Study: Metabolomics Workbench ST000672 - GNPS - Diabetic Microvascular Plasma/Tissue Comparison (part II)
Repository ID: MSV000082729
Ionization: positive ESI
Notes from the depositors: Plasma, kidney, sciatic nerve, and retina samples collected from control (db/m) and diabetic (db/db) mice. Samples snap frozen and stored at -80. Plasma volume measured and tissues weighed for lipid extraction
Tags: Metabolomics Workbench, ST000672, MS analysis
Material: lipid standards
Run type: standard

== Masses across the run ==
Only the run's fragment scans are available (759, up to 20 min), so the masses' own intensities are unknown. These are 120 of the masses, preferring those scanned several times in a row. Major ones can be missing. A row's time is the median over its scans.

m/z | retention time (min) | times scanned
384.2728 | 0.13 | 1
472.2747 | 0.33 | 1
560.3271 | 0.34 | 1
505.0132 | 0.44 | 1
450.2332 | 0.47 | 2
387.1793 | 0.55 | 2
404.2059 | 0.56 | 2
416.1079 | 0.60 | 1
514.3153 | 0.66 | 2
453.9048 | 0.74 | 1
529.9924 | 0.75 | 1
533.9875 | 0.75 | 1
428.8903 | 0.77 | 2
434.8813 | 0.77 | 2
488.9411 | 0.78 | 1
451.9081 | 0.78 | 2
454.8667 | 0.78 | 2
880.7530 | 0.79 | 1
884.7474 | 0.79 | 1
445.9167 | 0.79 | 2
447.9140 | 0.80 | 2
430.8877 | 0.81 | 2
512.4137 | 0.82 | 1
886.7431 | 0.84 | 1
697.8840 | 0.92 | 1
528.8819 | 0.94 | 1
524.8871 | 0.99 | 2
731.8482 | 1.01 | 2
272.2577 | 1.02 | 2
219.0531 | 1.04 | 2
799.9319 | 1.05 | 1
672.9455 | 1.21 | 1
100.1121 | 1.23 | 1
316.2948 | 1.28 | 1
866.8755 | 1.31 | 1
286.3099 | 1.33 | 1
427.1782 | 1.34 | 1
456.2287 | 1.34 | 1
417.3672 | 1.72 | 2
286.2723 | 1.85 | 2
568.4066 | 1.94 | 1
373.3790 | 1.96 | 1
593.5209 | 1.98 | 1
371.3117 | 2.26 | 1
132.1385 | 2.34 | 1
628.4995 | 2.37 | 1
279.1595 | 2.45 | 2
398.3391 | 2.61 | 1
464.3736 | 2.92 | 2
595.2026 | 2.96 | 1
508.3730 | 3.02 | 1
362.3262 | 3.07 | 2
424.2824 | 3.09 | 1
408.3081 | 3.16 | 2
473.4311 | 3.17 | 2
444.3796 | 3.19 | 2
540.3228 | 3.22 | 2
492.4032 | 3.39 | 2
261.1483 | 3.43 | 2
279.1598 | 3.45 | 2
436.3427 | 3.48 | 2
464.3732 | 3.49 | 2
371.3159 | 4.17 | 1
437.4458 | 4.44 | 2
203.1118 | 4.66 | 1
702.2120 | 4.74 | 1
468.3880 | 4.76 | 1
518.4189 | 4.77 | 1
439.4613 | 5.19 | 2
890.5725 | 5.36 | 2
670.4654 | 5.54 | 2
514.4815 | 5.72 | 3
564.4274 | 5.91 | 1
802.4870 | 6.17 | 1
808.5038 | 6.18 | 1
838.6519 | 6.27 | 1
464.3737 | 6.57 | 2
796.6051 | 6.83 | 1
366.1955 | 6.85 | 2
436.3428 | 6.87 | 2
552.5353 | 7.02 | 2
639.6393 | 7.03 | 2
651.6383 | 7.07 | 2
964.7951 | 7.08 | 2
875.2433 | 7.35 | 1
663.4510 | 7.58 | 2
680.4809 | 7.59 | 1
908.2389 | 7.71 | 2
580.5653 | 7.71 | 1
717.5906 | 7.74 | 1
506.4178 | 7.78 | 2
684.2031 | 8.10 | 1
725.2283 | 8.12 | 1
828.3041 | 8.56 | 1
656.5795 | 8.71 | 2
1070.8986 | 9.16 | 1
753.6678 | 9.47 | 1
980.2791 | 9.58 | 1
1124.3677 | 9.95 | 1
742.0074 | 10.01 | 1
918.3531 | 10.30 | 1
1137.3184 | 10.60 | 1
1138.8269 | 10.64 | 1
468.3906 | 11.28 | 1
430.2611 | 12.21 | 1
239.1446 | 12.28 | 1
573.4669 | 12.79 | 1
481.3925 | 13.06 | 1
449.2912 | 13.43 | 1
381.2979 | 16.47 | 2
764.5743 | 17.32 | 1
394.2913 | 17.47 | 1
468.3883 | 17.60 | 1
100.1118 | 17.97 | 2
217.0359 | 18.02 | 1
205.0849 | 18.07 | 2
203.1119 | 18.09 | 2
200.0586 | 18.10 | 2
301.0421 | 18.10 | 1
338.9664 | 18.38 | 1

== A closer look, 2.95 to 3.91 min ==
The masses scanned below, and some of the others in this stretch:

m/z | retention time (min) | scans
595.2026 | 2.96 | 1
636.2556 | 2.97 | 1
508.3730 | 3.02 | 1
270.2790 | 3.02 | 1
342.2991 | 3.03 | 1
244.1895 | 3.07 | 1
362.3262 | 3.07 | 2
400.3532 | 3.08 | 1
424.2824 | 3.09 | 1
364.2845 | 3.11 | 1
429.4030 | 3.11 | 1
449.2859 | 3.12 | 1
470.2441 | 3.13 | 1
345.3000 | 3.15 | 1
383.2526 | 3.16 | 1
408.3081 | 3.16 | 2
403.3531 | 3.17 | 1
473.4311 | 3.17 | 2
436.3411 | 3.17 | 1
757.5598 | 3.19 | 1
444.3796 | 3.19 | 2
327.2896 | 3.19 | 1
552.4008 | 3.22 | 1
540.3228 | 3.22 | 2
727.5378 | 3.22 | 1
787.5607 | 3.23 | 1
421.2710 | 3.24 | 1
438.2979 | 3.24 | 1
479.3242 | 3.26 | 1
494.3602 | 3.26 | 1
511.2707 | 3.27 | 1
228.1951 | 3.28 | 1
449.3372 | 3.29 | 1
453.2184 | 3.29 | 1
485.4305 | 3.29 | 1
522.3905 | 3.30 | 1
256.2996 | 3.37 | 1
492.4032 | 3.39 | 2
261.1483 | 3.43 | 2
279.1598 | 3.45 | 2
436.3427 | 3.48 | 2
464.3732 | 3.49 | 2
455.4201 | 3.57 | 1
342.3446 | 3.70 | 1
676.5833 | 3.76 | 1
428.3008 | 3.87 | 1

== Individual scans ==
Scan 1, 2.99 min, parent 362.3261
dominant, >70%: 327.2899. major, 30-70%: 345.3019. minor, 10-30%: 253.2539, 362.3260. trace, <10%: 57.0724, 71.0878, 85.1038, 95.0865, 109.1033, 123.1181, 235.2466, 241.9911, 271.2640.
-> Likely the lipid MG 17:0 (C20H40O4, [M+NH4]+).
Annotated peaks: 362.3260 = C20H44NO4+ precursor | 345.3019 = C20H41O4+ loss of NH3 | 327.2899 = C20H39O3+ loss of H2O + NH3 | 271.2640 = C17H35O2+ loss of C3H9NO2 | 253.2539 = C17H33O+

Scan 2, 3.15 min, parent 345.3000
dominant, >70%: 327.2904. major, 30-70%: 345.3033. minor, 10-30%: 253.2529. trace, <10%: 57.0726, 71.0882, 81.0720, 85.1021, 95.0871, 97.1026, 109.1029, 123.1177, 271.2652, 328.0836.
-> Comes out with scan 1, and together they fit one molecule, C20H40O4, as [M+NH4]+ there and [M+H]+ here. So this ion is probably C20H41O4+.
Annotated peaks: 345.3033 = C20H41O4+ precursor | 327.2904 = C20H39O3+ loss of H2O | 271.2652 = C17H35O2+ loss of C3H6O2 | 253.2529 = C17H33O+ loss of C3H8O3 | 95.0871 = C7H11+

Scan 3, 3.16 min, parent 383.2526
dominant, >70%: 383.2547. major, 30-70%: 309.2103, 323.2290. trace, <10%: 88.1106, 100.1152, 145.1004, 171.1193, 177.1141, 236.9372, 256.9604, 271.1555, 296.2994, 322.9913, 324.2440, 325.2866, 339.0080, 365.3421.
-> Ion formula probably C20H40KO4+. This ion alone may not settle the call.

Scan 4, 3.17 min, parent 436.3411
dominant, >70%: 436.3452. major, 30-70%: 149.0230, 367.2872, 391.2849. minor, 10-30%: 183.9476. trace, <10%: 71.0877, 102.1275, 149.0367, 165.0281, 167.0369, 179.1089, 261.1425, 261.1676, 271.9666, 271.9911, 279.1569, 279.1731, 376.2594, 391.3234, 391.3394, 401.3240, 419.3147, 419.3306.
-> Composition C26H46NO4+; not identified further. Likely class: Benzene and substituted derivatives. A better scan would help confirm this.
Annotated peaks: 436.3452 = C26H46NO4+ precursor | 419.3147 = C26H43O4+ loss of NH3 | 391.2849 = C24H39O4+ loss of C2H7N | 279.1569 = C16H23O4+ loss of C10H23N | 149.0230 = C8H5O3+

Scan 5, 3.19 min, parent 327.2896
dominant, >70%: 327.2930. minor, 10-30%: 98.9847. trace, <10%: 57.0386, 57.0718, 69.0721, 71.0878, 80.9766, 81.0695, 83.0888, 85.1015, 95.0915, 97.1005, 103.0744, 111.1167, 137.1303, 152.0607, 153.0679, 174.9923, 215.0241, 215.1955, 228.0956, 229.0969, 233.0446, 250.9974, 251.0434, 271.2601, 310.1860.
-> Ion formula probably C20H39O3+. A better scan would help confirm this.

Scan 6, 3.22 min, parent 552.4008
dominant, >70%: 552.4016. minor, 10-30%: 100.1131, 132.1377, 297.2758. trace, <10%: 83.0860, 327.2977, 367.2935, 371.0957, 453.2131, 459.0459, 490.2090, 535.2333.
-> Tentatively the lipid LPC 20:0 (C28H58NO7P, [M+H]+). A better scan would help confirm this.
Annotated peaks: 552.4016 = C28H59NO7P+ precursor | 132.1377 = C7H18NO+ | 100.1131 = C6H14N+ | 83.0860 = C6H11+

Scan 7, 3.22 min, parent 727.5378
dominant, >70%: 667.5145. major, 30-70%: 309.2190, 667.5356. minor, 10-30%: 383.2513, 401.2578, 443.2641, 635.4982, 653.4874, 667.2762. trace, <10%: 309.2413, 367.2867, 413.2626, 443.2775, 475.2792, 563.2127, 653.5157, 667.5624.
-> Mass differences fit C2H4O2 to 667.5145. Ranked ion formulas (unconfirmed): C40H76N2O7P+, score 0.09. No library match.

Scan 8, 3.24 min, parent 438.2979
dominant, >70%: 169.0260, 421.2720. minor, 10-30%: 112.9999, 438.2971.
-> Mass differences fit NH3 to 421.2720. Ranked ion formulas (unconfirmed): C21H45NO6P+, score 0.67; C26H41NNaO3+, score 0.15. Under C21H45NO6P+: assigned product ions: 421.2720 C21H42O6P+, 169.0260 C4H10O5P+, 112.9999 CH6O4P+. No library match.

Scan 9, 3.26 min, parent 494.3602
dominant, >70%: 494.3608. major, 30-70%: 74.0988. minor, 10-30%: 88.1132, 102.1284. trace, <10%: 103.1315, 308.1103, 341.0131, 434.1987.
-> Low-mass fragments fit 102.1284 C6H16N+, 88.1132 C5H14N+. No formula scored well. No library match.

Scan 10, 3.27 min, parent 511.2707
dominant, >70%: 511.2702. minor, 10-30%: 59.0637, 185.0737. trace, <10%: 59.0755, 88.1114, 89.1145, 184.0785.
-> Ion formula probably C29H40N2O4P+. This ion alone may not settle the call.

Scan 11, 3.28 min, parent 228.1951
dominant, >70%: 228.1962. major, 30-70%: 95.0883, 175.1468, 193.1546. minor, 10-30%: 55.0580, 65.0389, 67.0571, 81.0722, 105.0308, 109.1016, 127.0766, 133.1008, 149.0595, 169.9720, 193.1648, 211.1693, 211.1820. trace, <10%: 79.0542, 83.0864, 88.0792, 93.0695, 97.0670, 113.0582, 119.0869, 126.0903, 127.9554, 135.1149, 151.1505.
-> Composition C13H26NO2+; not identified further. A better scan would help confirm this.

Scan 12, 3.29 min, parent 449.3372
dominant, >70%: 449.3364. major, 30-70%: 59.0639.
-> Composition C26H45N2O4+; not identified further. This ion alone may not settle the call.

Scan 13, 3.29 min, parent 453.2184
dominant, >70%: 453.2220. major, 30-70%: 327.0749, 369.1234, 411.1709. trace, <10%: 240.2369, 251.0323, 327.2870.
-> Ion C27H34O4P+, likely [M+H]+ of C27H33O4P; structure open.
Possible structures for C27H33O4P [M+H]+ (probability): Tris(4-isopropylphenyl) phosphate, CC(C)c1ccc(OP(=O)(Oc2ccc(C(C)C)cc2)Oc2ccc(C(C)C)cc2)cc1: 23% | Tris(2-isopropylphenyl) phosphate, CC(C)c1ccccc1OP(=O)(Oc1ccccc1C(C)C)Oc1ccccc1C(C)C: 11% | none of these: 66%
Annotated peaks: 453.2220 = C27H34O4P+ precursor | 411.1709 = C24H28O4P+ loss of C3H6 | 369.1234 = C21H22O4P+ loss of C6H12

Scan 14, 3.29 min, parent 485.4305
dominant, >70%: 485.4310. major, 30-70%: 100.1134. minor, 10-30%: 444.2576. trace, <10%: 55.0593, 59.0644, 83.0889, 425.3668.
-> Low-mass fragments fit 100.1134 C6H14N+. Ranked ion formulas (unconfirmed): C28H57N2O4+, score 0.30. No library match.

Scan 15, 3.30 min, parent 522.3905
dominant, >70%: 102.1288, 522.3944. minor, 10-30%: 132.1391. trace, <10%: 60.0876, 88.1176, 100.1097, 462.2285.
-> Ion formula probably C27H57NO6P+.
Annotated peaks: 522.3944 = C27H57NO6P+ precursor | 132.1391 = C7H18NO+ | 102.1288 = C6H16N+

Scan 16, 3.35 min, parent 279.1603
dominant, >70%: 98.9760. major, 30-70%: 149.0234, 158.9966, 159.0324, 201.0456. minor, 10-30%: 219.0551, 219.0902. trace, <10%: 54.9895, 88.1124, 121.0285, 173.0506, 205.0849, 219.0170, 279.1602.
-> Ion formula probably C16H23O4+. May be an in-source fragment. Much of the strong signal is not assigned to this ion.

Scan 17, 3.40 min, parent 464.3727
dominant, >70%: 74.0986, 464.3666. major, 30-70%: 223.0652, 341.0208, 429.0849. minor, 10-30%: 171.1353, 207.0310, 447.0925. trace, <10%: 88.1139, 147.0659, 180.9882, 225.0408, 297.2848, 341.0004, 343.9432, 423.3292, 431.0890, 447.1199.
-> Likely siloxane background ion.

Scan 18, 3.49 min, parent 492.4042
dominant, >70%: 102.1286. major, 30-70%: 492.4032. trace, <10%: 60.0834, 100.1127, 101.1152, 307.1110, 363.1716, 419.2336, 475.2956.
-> Ion formula probably C30H54NO4+. A better scan would help confirm this.

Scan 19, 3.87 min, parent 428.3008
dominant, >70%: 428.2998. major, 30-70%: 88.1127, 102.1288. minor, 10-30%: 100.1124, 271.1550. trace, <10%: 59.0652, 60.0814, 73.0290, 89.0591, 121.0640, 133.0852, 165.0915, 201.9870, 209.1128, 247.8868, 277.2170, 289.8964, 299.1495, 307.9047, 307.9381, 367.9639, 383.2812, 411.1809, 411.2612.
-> Ranked ion formulas (unconfirmed): C23H42NO6+, score 0.54. Under C23H42NO6+: fragments: 383.2812 C22H39O5+, 299.1495 C15H23O6+, 271.1550 C14H23O5+, 165.0915 C10H13O2+, 121.0640 C8H9O+, 102.1288 C6H16N+, 100.1124 C6H14N+, 88.1127 C5H14N+, 73.0290 C3H5O2+, 60.0814 C3H10N+. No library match.

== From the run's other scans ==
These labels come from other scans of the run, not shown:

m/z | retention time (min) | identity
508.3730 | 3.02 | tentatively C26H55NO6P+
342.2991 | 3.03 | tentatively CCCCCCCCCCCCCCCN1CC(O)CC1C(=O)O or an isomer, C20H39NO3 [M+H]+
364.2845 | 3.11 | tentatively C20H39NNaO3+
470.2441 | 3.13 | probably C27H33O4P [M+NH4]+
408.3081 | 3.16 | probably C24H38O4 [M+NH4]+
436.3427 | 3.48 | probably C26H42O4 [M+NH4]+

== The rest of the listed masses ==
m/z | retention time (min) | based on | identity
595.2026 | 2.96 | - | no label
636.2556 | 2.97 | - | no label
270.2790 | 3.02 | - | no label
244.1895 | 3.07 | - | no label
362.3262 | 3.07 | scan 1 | likely MG 17:0, C20H40O4 [M+NH4]+
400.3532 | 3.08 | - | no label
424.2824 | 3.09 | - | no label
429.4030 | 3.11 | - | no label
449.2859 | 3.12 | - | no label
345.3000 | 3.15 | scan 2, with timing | probably [M+H]+ of the molecule that gives 362.3262 (likely MG 17:0)
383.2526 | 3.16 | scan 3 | tentatively C20H40KO4+
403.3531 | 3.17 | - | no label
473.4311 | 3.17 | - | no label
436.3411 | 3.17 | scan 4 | probably C26H46NO4+
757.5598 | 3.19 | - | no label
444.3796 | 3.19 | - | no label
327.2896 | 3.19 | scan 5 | tentatively C20H39O3+
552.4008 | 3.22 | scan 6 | tentatively LPC 20:0, C28H58NO7P [M+H]+
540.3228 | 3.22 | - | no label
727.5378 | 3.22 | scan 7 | no label
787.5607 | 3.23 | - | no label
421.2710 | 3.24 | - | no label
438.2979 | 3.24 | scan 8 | no label
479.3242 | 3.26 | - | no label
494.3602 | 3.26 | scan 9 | no label
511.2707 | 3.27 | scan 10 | tentatively C29H40N2O4P+
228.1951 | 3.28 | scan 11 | probably C13H26NO2+
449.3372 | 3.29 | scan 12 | probably C26H45N2O4+
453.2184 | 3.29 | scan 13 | probably C27H33O4P [M+H]+
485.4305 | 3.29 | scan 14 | no label
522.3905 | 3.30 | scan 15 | tentatively C27H57NO6P+
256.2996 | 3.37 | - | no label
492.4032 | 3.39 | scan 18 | tentatively C30H54NO4+
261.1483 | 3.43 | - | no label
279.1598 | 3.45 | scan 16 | tentatively C16H23O4+ (the spectrum may be mixed)
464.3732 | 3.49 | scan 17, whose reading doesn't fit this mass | no label
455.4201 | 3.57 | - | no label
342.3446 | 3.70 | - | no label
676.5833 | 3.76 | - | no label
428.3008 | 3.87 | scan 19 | no label

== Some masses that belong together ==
- At 3.07 min, 2 masses probably come from one molecule, likely MG 17:0 (C20H40O4): 362.3262 [M+NH4]+ and 345.3000 [M+H]+.